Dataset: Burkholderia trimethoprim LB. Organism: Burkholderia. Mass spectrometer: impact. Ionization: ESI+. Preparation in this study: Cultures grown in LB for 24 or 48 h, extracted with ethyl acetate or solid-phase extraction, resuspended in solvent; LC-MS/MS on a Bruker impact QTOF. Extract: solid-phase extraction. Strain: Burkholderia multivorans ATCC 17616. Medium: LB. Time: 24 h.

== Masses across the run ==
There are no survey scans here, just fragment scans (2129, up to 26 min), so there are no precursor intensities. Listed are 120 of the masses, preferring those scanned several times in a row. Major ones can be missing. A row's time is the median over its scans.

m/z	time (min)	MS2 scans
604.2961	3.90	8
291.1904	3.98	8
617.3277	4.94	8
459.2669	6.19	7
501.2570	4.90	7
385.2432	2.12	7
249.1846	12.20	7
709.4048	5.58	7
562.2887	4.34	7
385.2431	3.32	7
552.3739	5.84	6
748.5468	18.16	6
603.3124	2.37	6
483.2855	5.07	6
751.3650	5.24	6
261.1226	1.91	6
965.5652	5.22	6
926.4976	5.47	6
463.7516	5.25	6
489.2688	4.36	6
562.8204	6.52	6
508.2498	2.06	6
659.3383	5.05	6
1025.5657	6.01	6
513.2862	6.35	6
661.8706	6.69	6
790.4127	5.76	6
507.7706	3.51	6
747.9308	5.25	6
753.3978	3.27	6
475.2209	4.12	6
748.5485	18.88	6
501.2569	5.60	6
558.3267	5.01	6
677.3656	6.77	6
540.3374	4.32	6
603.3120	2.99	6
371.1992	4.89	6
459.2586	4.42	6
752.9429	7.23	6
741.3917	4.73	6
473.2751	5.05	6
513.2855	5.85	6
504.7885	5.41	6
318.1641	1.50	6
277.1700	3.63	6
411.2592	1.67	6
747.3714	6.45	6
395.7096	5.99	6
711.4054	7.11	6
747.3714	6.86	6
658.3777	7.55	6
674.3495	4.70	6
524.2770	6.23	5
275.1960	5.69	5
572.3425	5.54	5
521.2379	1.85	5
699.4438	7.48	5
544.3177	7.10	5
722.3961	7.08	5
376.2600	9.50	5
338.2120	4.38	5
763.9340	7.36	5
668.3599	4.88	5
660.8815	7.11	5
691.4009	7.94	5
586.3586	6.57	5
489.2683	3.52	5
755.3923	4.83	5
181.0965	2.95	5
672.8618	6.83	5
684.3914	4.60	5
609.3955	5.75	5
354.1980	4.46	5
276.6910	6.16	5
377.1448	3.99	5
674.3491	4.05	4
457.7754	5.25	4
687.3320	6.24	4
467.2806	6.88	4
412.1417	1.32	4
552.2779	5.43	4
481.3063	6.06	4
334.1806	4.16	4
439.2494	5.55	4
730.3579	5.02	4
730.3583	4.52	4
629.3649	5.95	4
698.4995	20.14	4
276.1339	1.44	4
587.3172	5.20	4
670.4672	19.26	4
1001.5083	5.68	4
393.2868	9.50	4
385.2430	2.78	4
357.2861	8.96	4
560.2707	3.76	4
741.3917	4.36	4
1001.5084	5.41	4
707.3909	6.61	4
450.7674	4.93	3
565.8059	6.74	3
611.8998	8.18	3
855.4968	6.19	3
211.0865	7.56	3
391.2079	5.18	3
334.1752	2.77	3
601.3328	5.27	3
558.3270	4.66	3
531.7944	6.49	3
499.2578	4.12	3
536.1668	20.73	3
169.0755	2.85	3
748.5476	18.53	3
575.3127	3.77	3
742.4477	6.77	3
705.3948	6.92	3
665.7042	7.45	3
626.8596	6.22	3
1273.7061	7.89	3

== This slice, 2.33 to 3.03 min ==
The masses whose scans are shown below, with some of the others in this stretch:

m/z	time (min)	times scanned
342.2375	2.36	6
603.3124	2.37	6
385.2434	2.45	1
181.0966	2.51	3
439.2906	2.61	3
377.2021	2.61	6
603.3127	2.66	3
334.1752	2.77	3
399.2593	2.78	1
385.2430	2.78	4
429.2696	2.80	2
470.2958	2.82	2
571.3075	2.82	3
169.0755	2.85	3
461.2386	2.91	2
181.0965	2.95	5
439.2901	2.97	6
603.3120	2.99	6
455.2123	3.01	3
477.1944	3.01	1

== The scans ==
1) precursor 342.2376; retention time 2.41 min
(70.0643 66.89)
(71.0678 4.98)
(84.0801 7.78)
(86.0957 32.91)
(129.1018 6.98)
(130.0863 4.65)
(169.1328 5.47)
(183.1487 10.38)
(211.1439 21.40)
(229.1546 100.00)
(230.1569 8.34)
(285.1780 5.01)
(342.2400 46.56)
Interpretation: Neutral formula C17H31N3O4 ([M+H]+); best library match diprotin A, SMILES N(C(=O)C1CCCN1C(=O)C(N)C(C)CC)C(C(=O)O)C(C)CC. Regioisomers cannot be ruled out by MS2. Belongs to Carboxylic acids and derivatives.
Peak assignments:
- 342.2400 = precursor
- 229.1546 = C11H21N2O3+
- 129.1018 = C6H13N2O+
- 86.0957 = C5H12N+
- 84.0801 = C5H10N+
- 70.0643 = C4H8N+

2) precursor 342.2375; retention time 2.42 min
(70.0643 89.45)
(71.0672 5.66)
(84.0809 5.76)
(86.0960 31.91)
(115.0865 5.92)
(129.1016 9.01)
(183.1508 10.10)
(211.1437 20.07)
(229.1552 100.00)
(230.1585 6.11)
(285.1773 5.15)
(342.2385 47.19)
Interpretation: Neutral formula C17H31N3O4 ([M+H]+); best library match diprotin A, SMILES CCC(C)C(N)C(=O)N1CCCC1C(=O)NC(C(=O)O)C(C)CC. A positional isomer or stereoisomer could give the same spectrum. (Carboxylic acids and derivatives).
Peak assignments:
- 342.2385 = precursor
- 229.1552 = C11H21N2O3+
- 129.1016 = C6H13N2O+
- 86.0960 = C5H12N+
- 84.0809 = C5H10N+
- 70.0643 = C4H8N+

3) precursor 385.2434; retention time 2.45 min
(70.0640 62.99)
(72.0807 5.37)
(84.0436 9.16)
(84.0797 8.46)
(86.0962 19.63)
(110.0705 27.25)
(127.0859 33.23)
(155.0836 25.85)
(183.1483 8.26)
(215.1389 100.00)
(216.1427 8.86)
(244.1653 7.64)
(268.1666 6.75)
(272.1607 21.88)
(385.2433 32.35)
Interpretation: C18H33N4O5+; most likely C18H32N4O5 as [M+H]+. No structure assigned. Likely class: Polypeptides.
Structure candidates for C18H32N4O5 [M+H]+, most likely first:
- CC(C)CC(N)C(=O)NCC(=O)N1CCCC1C(=O)NC(C(=O)O)C(C)C (in silico) 0.11
- CCC(C)C(N)C(=O)NCC(=O)N1CCCC1C(=O)NC(C(=O)O)C(C)C (in silico) 0.09
- other 0.80
Peak assignments:
- 385.2433 = precursor
- 272.1607 = C12H22N3O4+
- 268.1666 = C13H22N3O3+
- 244.1653 = C11H22N3O3+
- 215.1389 = C10H19N2O3+
- 155.0836 = C12H11+
- 127.0859 = C6H11N2O+
- 110.0705 = C5H8N3+
- 86.0962 = C5H12N+
- 84.0797 = C5H10N+
- 84.0436 = C4H6NO+
- 72.0807 = C4H10N+
- 70.0640 = C4H8N+

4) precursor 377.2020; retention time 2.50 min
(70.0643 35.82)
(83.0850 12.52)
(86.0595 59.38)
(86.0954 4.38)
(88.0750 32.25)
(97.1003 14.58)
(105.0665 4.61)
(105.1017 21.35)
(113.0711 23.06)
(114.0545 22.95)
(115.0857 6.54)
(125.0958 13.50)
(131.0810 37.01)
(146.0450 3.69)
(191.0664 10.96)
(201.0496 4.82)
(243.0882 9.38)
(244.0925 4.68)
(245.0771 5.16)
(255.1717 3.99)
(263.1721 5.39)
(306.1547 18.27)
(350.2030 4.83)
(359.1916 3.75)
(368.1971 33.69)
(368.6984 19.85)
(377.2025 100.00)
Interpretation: Level 4: C19H26N6O | [M+Na]+.
Peak assignments:
- 377.2025 = precursor
- 359.1916 = C19H24N6Na+
- 306.1547 = C17H21N3NaO+
- 245.0771 = C13H10N4Na+
- 243.0882 = C15H12N2Na+
- 125.0958 = C8H13O+
- 115.0857 = C5H11N2O+
- 113.0711 = C5H9N2O+
- 105.1017 = C4H13N2O+
- 97.1003 = C7H13+
- 88.0750 = C4H10NO+
- 86.0954 = C5H12N+
- 86.0595 = C4H8NO+
- 83.0850 = C6H11+
- 70.0643 = C4H8N+

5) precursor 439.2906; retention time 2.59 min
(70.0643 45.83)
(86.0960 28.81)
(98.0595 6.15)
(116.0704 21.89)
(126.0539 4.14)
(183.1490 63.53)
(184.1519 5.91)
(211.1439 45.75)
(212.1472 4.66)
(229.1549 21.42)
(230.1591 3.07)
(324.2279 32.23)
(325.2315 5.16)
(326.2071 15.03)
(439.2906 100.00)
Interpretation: C22H39N4O5+; most likely C22H38N4O5 as [M+H]+. No structure assigned. Likely class: Polypeptides.
Structure candidates for C22H38N4O5 [M+H]+, most likely first:
- CC(C)CC(N)C(=O)N1CCCC1C(=O)NC(CC(C)C)C(=O)N1CCCC1C(=O)O (in silico) 0.07
- CCC(C)C(N)C(=O)N1CCCC1C(=O)NC(CC(C)C)C(=O)N1CCCC1C(=O)O (in silico) 0.04
- CCC(C)C(NC(=O)C1CCCN1C(=O)C(N)CC(C)C)C(=O)N1CCCC1C(=O)O (in silico) 0.03
- other 0.86
Peak assignments:
- 439.2906 = precursor
- 326.2071 = C16H28N3O4+
- 324.2279 = C17H30N3O3+
- 229.1549 = C11H21N2O3+
- 126.0539 = C6H8NO2+
- 116.0704 = C5H10NO2+
- 98.0595 = C5H8NO+
- 86.0960 = C5H12N+
- 70.0643 = C4H8N+

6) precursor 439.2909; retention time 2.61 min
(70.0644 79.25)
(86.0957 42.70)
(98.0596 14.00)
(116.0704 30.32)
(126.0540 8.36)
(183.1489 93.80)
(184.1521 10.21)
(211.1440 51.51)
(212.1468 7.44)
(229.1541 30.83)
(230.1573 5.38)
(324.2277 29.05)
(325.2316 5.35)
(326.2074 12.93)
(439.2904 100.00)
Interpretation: C22H39N4O5+; most likely C22H38N4O5 as [M+H]+. No structure assigned. Likely class: Polypeptides.
Structure candidates for C22H38N4O5 [M+H]+, most likely first:
- CC(C)CC(N)C(=O)N1CCCC1C(=O)N1CCCC1C(=O)NC(CC(C)C)C(=O)O 0.04
- CCC(C)C(NC(=O)C1CCCN1C(=O)C1CCCN1C(=O)C(N)CC(C)C)C(=O)O (in silico) 0.04
- CCC(C)C(N)C(=O)N1CCCC1C(=O)N1CCCC1C(=O)NC(C(=O)O)C(C)CC (in silico) 0.03
- CCC(C)C(N)C(=O)N1CCCC1C(=O)N1CCCC1C(=O)NC(CC(C)C)C(=O)O (in silico) 0.03
- other 0.86
Peak assignments:
- 439.2904 = precursor
- 324.2277 = C17H30N3O3+
- 229.1541 = C11H21N2O3+
- 126.0540 = C6H8NO2+
- 116.0704 = C5H10NO2+
- 98.0596 = C5H8NO+
- 86.0957 = C5H12N+
- 70.0644 = C4H8N+

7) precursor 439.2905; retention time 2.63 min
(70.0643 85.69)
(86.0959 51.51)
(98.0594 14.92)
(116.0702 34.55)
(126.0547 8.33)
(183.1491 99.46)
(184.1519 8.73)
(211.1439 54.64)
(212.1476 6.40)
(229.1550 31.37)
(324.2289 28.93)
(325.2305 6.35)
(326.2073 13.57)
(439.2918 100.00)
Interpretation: C22H39N4O5+; most likely C22H38N4O5 as [M+H]+. No structure assigned. Likely class: Polypeptides.
Structure candidates for C22H38N4O5 [M+H]+, most likely first:
- CC(C)CC(N)C(=O)N1CCCC1C(=O)N1CCCC1C(=O)NC(CC(C)C)C(=O)O 0.04
- CCC(C)C(NC(=O)C1CCCN1C(=O)C1CCCN1C(=O)C(N)CC(C)C)C(=O)O (in silico) 0.04
- CCC(C)C(N)C(=O)N1CCCC1C(=O)N1CCCC1C(=O)NC(C(=O)O)C(C)CC (in silico) 0.03
- CCC(C)C(N)C(=O)N1CCCC1C(=O)N1CCCC1C(=O)NC(CC(C)C)C(=O)O (in silico) 0.03
- other 0.86
Peak assignments:
- 439.2918 = precursor
- 324.2289 = C17H30N3O3+
- 229.1550 = C11H21N2O3+
- 126.0547 = C6H8NO2+
- 116.0702 = C5H10NO2+
- 98.0594 = C5H8NO+
- 86.0959 = C5H12N+
- 70.0643 = C4H8N+

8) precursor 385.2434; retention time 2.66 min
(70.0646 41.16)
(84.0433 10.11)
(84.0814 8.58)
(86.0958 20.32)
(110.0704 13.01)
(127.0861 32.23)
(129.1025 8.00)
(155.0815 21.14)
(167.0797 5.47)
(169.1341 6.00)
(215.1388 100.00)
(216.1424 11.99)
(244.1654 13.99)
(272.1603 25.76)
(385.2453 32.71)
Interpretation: C18H33N4O5+; most likely C18H32N4O5 as [M+H]+. No structure assigned. Likely class: Polypeptides.
Structure candidates for C18H32N4O5 [M+H]+, most likely first:
- CC(C)CC(N)C(=O)NCC(=O)N1CCCC1C(=O)NC(C(=O)O)C(C)C (in silico) 0.11
- CCC(C)C(N)C(=O)NCC(=O)N1CCCC1C(=O)NC(C(=O)O)C(C)C (in silico) 0.09
- other 0.80
Peak assignments:
- 385.2453 = precursor
- 272.1603 = C12H22N3O4+
- 244.1654 = C11H22N3O3+
- 215.1388 = C10H19N2O3+
- 169.1341 = C9H17N2O+
- 167.0797 = C8H11N2O2+
- 155.0815 = C7H11N2O2+
- 129.1025 = C6H13N2O+
- 127.0861 = C6H11N2O+
- 110.0704 = C5H8N3+
- 86.0958 = C5H12N+
- 84.0814 = C5H10N+
- 84.0433 = C4H6NO+
- 70.0646 = C4H8N+

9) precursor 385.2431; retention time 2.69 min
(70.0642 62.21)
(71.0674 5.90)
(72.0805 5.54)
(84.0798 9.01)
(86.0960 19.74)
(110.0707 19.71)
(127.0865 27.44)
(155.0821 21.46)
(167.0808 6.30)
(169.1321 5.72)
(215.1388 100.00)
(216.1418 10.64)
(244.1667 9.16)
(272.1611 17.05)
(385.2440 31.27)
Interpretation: C18H33N4O5+; most likely C18H32N4O5 as [M+H]+. No structure assigned. Likely class: Polypeptides.
Structure candidates for C18H32N4O5 [M+H]+, most likely first:
- CC(C)CC(N)C(=O)NCC(=O)N1CCCC1C(=O)NC(C(=O)O)C(C)C (in silico) 0.11
- CCC(C)C(N)C(=O)NCC(=O)N1CCCC1C(=O)NC(C(=O)O)C(C)C (in silico) 0.09
- other 0.80
Peak assignments:
- 385.2440 = precursor
- 215.1388 = C10H19N2O3+
- 169.1321 = C9H17N2O+
- 167.0808 = C8H11N2O2+
- 155.0821 = C7H11N2O2+
- 127.0865 = C6H11N2O+
- 110.0707 = C5H8N3+
- 86.0960 = C5H12N+
- 84.0798 = C5H10N+
- 72.0805 = C4H10N+
- 70.0642 = C4H8N+

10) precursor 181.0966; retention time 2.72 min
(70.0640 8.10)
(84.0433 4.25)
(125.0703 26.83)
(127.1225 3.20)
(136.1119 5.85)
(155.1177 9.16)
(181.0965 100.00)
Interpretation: Ion formula C9H13N2O2+; adduct and structure open.
Peak assignments:
- 181.0965 = precursor
- 125.0703 = C6H9N2O+
- 84.0433 = C4H6NO+
- 70.0640 = C4H8N+

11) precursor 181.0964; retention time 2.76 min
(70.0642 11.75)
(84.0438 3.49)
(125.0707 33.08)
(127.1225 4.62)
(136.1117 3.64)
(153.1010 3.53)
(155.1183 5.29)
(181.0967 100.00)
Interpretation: Ion formula C9H13N2O2+; adduct and structure open. Possibly formed in the source.
Peak assignments:
- 181.0967 = precursor
- 153.1010 = C8H13N2O+
- 125.0707 = C6H9N2O+
- 84.0438 = C4H6NO+
- 70.0642 = C4H8N+

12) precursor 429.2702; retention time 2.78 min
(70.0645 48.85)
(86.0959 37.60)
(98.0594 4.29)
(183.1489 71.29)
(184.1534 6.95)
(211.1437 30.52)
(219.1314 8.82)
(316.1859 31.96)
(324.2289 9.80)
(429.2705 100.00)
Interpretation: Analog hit: diprotin A | CCC(C)C(N)C(=O)N1CCCC1C(=O)NC(C(=O)O)C(C)CC | [M+H]+ | delta +87.0320 | +C3H5NO2. Likely C20H36N4O6, observed as [M+H]+. The link is tentative.
Peak assignments:
- 429.2705 = precursor
- 316.1859 = C14H26N3O5+
- 219.1314 = C9H19N2O4+
- 98.0594 = C5H8NO+
- 86.0959 = C5H12N+
- 70.0645 = C4H8N+

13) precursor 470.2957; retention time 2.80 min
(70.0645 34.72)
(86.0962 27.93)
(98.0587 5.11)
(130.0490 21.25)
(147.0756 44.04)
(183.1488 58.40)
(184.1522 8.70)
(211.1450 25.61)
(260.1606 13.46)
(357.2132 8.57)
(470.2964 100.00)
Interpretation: C22H40N5O6+; most likely C22H39N5O6 as [M+H]+. No structure assigned. Likely class: Polypeptides.
Peak assignments:
- 470.2964 = precursor
- 260.1606 = C11H22N3O4+
- 147.0756 = C5H11N2O3+
- 130.0490 = C5H8NO3+
- 86.0962 = C5H12N+
- 70.0645 = C4H8N+

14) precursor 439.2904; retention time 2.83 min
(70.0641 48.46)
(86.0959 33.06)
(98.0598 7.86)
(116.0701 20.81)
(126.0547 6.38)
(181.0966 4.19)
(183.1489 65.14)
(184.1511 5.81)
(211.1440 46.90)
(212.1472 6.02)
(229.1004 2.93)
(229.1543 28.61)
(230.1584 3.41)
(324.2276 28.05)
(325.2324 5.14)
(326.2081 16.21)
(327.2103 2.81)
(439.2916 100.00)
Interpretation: C22H39N4O5+; most likely C22H38N4O5 as [M+H]+. No structure assigned. Likely class: Polypeptides.
Structure candidates for C22H38N4O5 [M+H]+, most likely first:
- CC(C)CC(N)C(=O)N1CCCC1C(=O)N1CCCC1C(=O)NC(CC(C)C)C(=O)O 0.04
- CCC(C)C(NC(=O)C1CCCN1C(=O)C1CCCN1C(=O)C(N)CC(C)C)C(=O)O (in silico) 0.04
- CCC(C)C(N)C(=O)N1CCCC1C(=O)N1CCCC1C(=O)NC(C(=O)O)C(C)CC (in silico) 0.03
- CCC(C)C(N)C(=O)N1CCCC1C(=O)N1CCCC1C(=O)NC(CC(C)C)C(=O)O (in silico) 0.03
- other 0.86
Peak assignments:
- 439.2916 = precursor
- 324.2276 = C17H30N3O3+
- 229.1543 = C11H21N2O3+
- 229.1004 = C18H13+
- 181.0966 = C9H13N2O2+
- 126.0547 = C6H8NO2+
- 116.0701 = C5H10NO2+
- 98.0598 = C5H8NO+
- 86.0959 = C5H12N+
- 70.0641 = C4H8N+

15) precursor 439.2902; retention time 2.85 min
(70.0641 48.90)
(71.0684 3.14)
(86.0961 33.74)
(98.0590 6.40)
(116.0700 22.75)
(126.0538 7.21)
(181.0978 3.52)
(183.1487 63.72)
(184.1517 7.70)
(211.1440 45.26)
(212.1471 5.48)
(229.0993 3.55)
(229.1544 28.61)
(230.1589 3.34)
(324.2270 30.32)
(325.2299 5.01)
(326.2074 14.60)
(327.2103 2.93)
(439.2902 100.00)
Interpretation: C22H39N4O5+; most likely C22H38N4O5 as [M+H]+. No structure assigned.
Structure candidates for C22H38N4O5 [M+H]+, most likely first:
- CC(C)CC(N)C(=O)N1CCCC1C(=O)N1CCCC1C(=O)NC(CC(C)C)C(=O)O 0.04
- CCC(C)C(NC(=O)C1CCCN1C(=O)C1CCCN1C(=O)C(N)CC(C)C)C(=O)O (in silico) 0.04
- CCC(C)C(N)C(=O)N1CCCC1C(=O)N1CCCC1C(=O)NC(C(=O)O)C(C)CC (in silico) 0.03
- CCC(C)C(N)C(=O)N1CCCC1C(=O)N1CCCC1C(=O)NC(CC(C)C)C(=O)O (in silico) 0.03
- other 0.86
Peak assignments:
- 439.2902 = precursor
- 324.2270 = C17H30N3O3+
- 229.1544 = C11H21N2O3+
- 229.0993 = C18H13+
- 181.0978 = C9H13N2O2+
- 126.0538 = C6H8NO2+
- 116.0700 = C5H10NO2+
- 98.0590 = C5H8NO+
- 86.0961 = C5H12N+
- 70.0641 = C4H8N+

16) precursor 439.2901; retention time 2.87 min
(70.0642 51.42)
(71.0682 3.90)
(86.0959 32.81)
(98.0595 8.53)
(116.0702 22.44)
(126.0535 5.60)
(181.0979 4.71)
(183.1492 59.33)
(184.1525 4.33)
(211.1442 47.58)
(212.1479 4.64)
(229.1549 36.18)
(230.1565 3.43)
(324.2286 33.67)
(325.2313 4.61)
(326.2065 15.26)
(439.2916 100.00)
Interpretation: C22H39N4O5+; most likely C22H38N4O5 as [M+H]+. No structure assigned.
Structure candidates for C22H38N4O5 [M+H]+, most likely first:
- CC(C)CC(N)C(=O)N1CCCC1C(=O)N1CCCC1C(=O)NC(CC(C)C)C(=O)O 0.04
- CCC(C)C(NC(=O)C1CCCN1C(=O)C1CCCN1C(=O)C(N)CC(C)C)C(=O)O (in silico) 0.04
- CCC(C)C(N)C(=O)N1CCCC1C(=O)N1CCCC1C(=O)NC(C(=O)O)C(C)CC (in silico) 0.03
- CCC(C)C(N)C(=O)N1CCCC1C(=O)N1CCCC1C(=O)NC(CC(C)C)C(=O)O (in silico) 0.03
- other 0.86
Peak assignments:
- 439.2916 = precursor
- 326.2065 = C16H28N3O4+
- 324.2286 = C17H30N3O3+
- 229.1549 = C11H21N2O3+
- 181.0979 = C9H13N2O2+
- 116.0702 = C5H10NO2+
- 98.0595 = C5H8NO+
- 86.0959 = C5H12N+
- 70.0642 = C4H8N+

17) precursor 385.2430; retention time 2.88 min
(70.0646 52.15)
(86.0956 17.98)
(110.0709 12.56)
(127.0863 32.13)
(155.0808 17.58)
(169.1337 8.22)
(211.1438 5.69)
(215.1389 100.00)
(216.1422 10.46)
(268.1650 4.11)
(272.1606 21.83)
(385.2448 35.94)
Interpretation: C18H33N4O5+; most likely C18H32N4O5 as [M+H]+. No structure assigned. Likely class: Polypeptides.
Structure candidates for C18H32N4O5 [M+H]+, most likely first:
- CC(C)CC(N)C(=O)NCC(=O)N1CCCC1C(=O)NC(C(=O)O)C(C)C (in silico) 0.11
- CCC(C)C(N)C(=O)NCC(=O)N1CCCC1C(=O)NC(C(=O)O)C(C)C (in silico) 0.09
- other 0.80
Peak assignments:
- 385.2448 = precursor
- 272.1606 = C12H22N3O4+
- 268.1650 = C13H22N3O3+
- 215.1389 = C10H19N2O3+
- 169.1337 = C9H17N2O+
- 155.0808 = C7H11N2O2+
- 127.0863 = C6H11N2O+
- 110.0709 = C5H8N3+
- 86.0956 = C5H12N+
- 70.0646 = C4H8N+

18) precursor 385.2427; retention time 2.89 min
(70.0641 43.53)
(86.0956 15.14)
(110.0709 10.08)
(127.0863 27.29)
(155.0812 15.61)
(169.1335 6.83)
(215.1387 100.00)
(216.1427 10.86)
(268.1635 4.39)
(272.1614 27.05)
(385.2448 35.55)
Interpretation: C18H33N4O5+; most likely C18H32N4O5 as [M+H]+. No structure assigned. Likely class: Polypeptides.
Structure candidates for C18H32N4O5 [M+H]+, most likely first:
- CC(C)CC(N)C(=O)NCC(=O)N1CCCC1C(=O)NC(C(=O)O)C(C)C (in silico) 0.11
- CCC(C)C(N)C(=O)NCC(=O)N1CCCC1C(=O)NC(C(=O)O)C(C)C (in silico) 0.09
- other 0.80
Peak assignments:
- 385.2448 = precursor
- 268.1635 = C13H22N3O3+
- 215.1387 = C10H19N2O3+
- 169.1335 = C9H17N2O+
- 155.0812 = C7H11N2O2+
- 127.0863 = C6H11N2O+
- 110.0709 = C5H8N3+
- 86.0956 = C5H12N+
- 70.0641 = C4H8N+

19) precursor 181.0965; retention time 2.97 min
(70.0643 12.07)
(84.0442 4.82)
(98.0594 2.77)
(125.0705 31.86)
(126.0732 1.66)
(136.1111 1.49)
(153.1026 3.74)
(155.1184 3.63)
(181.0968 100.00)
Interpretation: Ion formula C9H13N2O2+; adduct and structure open.
Peak assignments:
- 181.0968 = precursor
- 153.1026 = C8H13N2O+
- 125.0705 = C6H9N2O+
- 98.0594 = C5H8NO+
- 84.0442 = C4H6NO+
- 70.0643 = C4H8N+

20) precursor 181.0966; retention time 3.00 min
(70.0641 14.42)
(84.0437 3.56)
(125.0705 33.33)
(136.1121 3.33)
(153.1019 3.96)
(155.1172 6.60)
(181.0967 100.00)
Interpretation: Ion formula C9H13N2O2+; adduct and structure open.
Peak assignments:
- 181.0967 = precursor
- 153.1019 = C8H13N2O+
- 125.0705 = C6H9N2O+
- 84.0437 = C4H6NO+
- 70.0641 = C4H8N+

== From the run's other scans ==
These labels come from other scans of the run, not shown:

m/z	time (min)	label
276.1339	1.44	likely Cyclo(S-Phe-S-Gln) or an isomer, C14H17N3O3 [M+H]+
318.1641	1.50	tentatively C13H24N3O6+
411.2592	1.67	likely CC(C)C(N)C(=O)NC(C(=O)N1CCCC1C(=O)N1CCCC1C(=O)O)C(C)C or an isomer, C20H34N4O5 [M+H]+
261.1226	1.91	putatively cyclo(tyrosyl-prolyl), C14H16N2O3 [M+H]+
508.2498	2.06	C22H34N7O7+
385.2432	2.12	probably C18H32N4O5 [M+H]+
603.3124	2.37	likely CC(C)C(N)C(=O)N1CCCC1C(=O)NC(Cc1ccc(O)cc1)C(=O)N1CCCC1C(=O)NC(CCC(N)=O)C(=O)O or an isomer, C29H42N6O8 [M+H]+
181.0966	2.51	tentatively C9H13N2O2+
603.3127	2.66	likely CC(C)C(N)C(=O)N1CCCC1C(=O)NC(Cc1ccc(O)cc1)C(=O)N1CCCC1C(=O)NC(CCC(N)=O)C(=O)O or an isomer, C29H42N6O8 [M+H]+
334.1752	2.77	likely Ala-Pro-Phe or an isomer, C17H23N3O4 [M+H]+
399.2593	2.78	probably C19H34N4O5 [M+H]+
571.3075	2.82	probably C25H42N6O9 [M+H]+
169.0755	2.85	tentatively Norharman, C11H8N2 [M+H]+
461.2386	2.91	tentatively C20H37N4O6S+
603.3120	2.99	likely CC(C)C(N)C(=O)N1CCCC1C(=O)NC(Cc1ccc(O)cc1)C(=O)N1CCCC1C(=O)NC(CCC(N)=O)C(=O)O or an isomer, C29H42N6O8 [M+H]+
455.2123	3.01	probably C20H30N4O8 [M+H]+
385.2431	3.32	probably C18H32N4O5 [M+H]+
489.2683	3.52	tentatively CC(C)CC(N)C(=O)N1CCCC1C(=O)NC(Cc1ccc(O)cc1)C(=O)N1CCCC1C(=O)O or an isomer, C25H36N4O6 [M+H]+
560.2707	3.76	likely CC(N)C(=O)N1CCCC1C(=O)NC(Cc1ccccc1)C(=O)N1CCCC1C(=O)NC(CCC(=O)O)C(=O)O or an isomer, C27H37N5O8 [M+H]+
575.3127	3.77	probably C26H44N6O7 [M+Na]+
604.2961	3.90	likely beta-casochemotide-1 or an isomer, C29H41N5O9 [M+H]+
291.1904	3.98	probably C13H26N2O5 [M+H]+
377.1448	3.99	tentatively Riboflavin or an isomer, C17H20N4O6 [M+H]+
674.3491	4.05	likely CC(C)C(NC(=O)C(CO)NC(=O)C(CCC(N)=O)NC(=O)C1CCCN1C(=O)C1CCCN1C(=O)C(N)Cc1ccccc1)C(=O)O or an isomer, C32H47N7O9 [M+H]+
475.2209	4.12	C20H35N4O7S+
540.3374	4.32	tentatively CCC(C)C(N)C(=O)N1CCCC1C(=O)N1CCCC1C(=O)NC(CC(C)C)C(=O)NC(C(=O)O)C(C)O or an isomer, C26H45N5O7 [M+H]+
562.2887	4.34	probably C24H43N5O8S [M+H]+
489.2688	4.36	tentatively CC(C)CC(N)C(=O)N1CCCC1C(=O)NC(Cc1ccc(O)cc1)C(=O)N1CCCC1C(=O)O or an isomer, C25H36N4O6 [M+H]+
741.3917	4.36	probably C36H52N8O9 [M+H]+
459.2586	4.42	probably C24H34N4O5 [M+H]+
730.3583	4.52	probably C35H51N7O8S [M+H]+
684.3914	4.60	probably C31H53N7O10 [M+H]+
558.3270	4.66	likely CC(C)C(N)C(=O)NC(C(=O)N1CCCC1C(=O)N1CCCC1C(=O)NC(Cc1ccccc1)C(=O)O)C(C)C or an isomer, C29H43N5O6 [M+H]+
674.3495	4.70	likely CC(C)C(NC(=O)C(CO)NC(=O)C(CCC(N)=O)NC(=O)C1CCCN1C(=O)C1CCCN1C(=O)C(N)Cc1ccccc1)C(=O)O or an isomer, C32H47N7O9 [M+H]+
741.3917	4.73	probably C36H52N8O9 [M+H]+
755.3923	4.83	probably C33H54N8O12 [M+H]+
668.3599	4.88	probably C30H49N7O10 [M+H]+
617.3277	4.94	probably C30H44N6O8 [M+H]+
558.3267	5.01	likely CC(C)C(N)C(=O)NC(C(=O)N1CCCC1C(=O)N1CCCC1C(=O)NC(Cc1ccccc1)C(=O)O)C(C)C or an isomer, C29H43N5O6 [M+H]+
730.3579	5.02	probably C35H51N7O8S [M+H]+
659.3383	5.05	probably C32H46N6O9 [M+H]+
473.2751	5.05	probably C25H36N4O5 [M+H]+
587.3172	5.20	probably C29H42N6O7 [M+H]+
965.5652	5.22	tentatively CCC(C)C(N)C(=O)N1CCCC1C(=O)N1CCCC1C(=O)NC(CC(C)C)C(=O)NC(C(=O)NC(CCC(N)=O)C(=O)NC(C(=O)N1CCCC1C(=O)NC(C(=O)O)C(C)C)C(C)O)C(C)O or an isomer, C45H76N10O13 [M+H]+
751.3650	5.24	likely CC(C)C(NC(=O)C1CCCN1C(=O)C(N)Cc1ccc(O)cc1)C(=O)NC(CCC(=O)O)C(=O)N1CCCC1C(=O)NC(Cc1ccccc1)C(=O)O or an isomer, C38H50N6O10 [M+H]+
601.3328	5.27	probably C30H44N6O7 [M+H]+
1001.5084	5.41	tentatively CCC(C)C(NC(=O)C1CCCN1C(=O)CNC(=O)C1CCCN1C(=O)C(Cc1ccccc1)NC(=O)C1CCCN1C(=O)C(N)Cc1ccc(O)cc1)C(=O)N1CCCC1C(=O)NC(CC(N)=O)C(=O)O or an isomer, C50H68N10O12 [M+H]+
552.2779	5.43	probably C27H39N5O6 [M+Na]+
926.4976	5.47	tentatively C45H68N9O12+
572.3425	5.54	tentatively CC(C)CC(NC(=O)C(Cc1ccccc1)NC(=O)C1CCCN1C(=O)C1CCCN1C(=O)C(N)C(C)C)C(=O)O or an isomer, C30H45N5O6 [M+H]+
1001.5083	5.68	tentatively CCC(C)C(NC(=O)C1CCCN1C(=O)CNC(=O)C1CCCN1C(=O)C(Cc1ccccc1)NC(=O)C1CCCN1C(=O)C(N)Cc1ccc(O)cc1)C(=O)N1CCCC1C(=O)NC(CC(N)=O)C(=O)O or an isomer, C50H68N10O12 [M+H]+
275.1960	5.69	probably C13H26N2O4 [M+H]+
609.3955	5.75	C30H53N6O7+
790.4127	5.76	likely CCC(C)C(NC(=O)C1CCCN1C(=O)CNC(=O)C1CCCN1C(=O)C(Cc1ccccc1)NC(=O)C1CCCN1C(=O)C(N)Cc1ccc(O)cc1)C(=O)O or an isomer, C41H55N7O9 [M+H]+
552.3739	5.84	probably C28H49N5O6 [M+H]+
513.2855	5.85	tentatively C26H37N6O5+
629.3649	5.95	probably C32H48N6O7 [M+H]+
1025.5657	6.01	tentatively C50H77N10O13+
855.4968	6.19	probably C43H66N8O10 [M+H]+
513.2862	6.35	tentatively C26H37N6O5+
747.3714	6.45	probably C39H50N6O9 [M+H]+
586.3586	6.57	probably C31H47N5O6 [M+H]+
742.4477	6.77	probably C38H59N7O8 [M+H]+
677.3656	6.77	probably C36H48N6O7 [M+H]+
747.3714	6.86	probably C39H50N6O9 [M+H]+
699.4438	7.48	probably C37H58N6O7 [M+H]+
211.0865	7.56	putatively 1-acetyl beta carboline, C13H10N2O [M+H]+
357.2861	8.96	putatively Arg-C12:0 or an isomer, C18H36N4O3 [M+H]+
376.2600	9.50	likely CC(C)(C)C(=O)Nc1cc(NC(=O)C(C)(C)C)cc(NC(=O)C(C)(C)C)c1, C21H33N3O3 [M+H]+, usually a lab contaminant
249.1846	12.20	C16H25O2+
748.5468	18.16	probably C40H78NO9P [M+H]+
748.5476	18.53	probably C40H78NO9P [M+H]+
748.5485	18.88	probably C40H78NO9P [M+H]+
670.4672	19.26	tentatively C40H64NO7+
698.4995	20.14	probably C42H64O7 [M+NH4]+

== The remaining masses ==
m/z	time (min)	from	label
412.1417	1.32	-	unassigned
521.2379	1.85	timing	probably [2M+H]+ of the molecule that gives 261.1226 (putatively cyclo(tyrosyl-prolyl))
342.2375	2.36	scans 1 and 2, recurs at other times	putatively diprotin A or an isomer, C17H31N3O4 [M+H]+ (perhaps background, or a peak's tail)
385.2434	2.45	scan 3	probably C18H32N4O5 [M+H]+
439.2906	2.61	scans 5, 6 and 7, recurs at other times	probably C22H38N4O5 [M+H]+ (perhaps background, or a peak's tail)
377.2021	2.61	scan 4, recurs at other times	probably C19H26N6O [M+Na]+ (perhaps background, or a peak's tail)
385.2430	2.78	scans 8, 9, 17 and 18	probably C18H32N4O5 [M+H]+
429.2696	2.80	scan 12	probably C20H36N4O6 [M+H]+
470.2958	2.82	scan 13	probably C22H39N5O6 [M+H]+
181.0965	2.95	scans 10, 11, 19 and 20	C9H13N2O2+
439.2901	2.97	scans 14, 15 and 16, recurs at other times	probably C22H38N4O5 [M+H]+ (perhaps background, or a peak's tail)
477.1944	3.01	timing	probably [M+Na]+ of the molecule that gives 455.2123 (C20H30N4O8)
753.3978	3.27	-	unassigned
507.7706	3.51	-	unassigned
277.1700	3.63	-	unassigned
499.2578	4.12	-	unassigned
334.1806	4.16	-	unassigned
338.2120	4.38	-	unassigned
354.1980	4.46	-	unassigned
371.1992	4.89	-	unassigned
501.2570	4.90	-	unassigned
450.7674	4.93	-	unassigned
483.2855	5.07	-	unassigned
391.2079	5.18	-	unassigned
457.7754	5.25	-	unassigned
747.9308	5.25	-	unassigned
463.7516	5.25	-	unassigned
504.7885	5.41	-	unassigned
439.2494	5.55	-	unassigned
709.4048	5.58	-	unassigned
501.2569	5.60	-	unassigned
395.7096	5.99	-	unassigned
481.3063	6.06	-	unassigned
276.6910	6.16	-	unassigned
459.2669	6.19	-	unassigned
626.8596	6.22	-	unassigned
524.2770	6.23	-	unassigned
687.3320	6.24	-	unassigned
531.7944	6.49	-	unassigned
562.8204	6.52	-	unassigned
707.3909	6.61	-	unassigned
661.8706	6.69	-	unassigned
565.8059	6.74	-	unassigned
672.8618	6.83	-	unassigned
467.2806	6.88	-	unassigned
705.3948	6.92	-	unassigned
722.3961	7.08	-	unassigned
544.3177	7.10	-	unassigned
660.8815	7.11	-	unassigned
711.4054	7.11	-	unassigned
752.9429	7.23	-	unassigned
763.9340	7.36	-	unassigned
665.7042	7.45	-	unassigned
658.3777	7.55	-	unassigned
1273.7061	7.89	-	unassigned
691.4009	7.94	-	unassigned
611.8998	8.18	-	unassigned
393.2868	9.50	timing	probably [M+NH4]+ of the molecule that gives 376.2600 (C21H33N3O3), usually a lab contaminant
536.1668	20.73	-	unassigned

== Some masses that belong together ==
- At 1.91 min, 2 masses probably come from one molecule, putatively cyclo(tyrosyl-prolyl) (C14H16N2O3): 261.1226 [M+H]+ and 521.2379 [2M+H]+.
- At 3.01 min, 2 masses probably come from one molecule, C20H30N4O8: 455.2123 [M+H]+ and 477.1944 [M+Na]+.
- At 9.50 min, 2 masses probably come from one molecule, likely CC(C)(C)C(=O)Nc1cc(NC(=O)C(C)(C)C)cc(NC(=O)C(C)(C)C)c1 (C21H33N3O3), usually a lab contaminant: 376.2600 [M+H]+ and 393.2868 [M+NH4]+.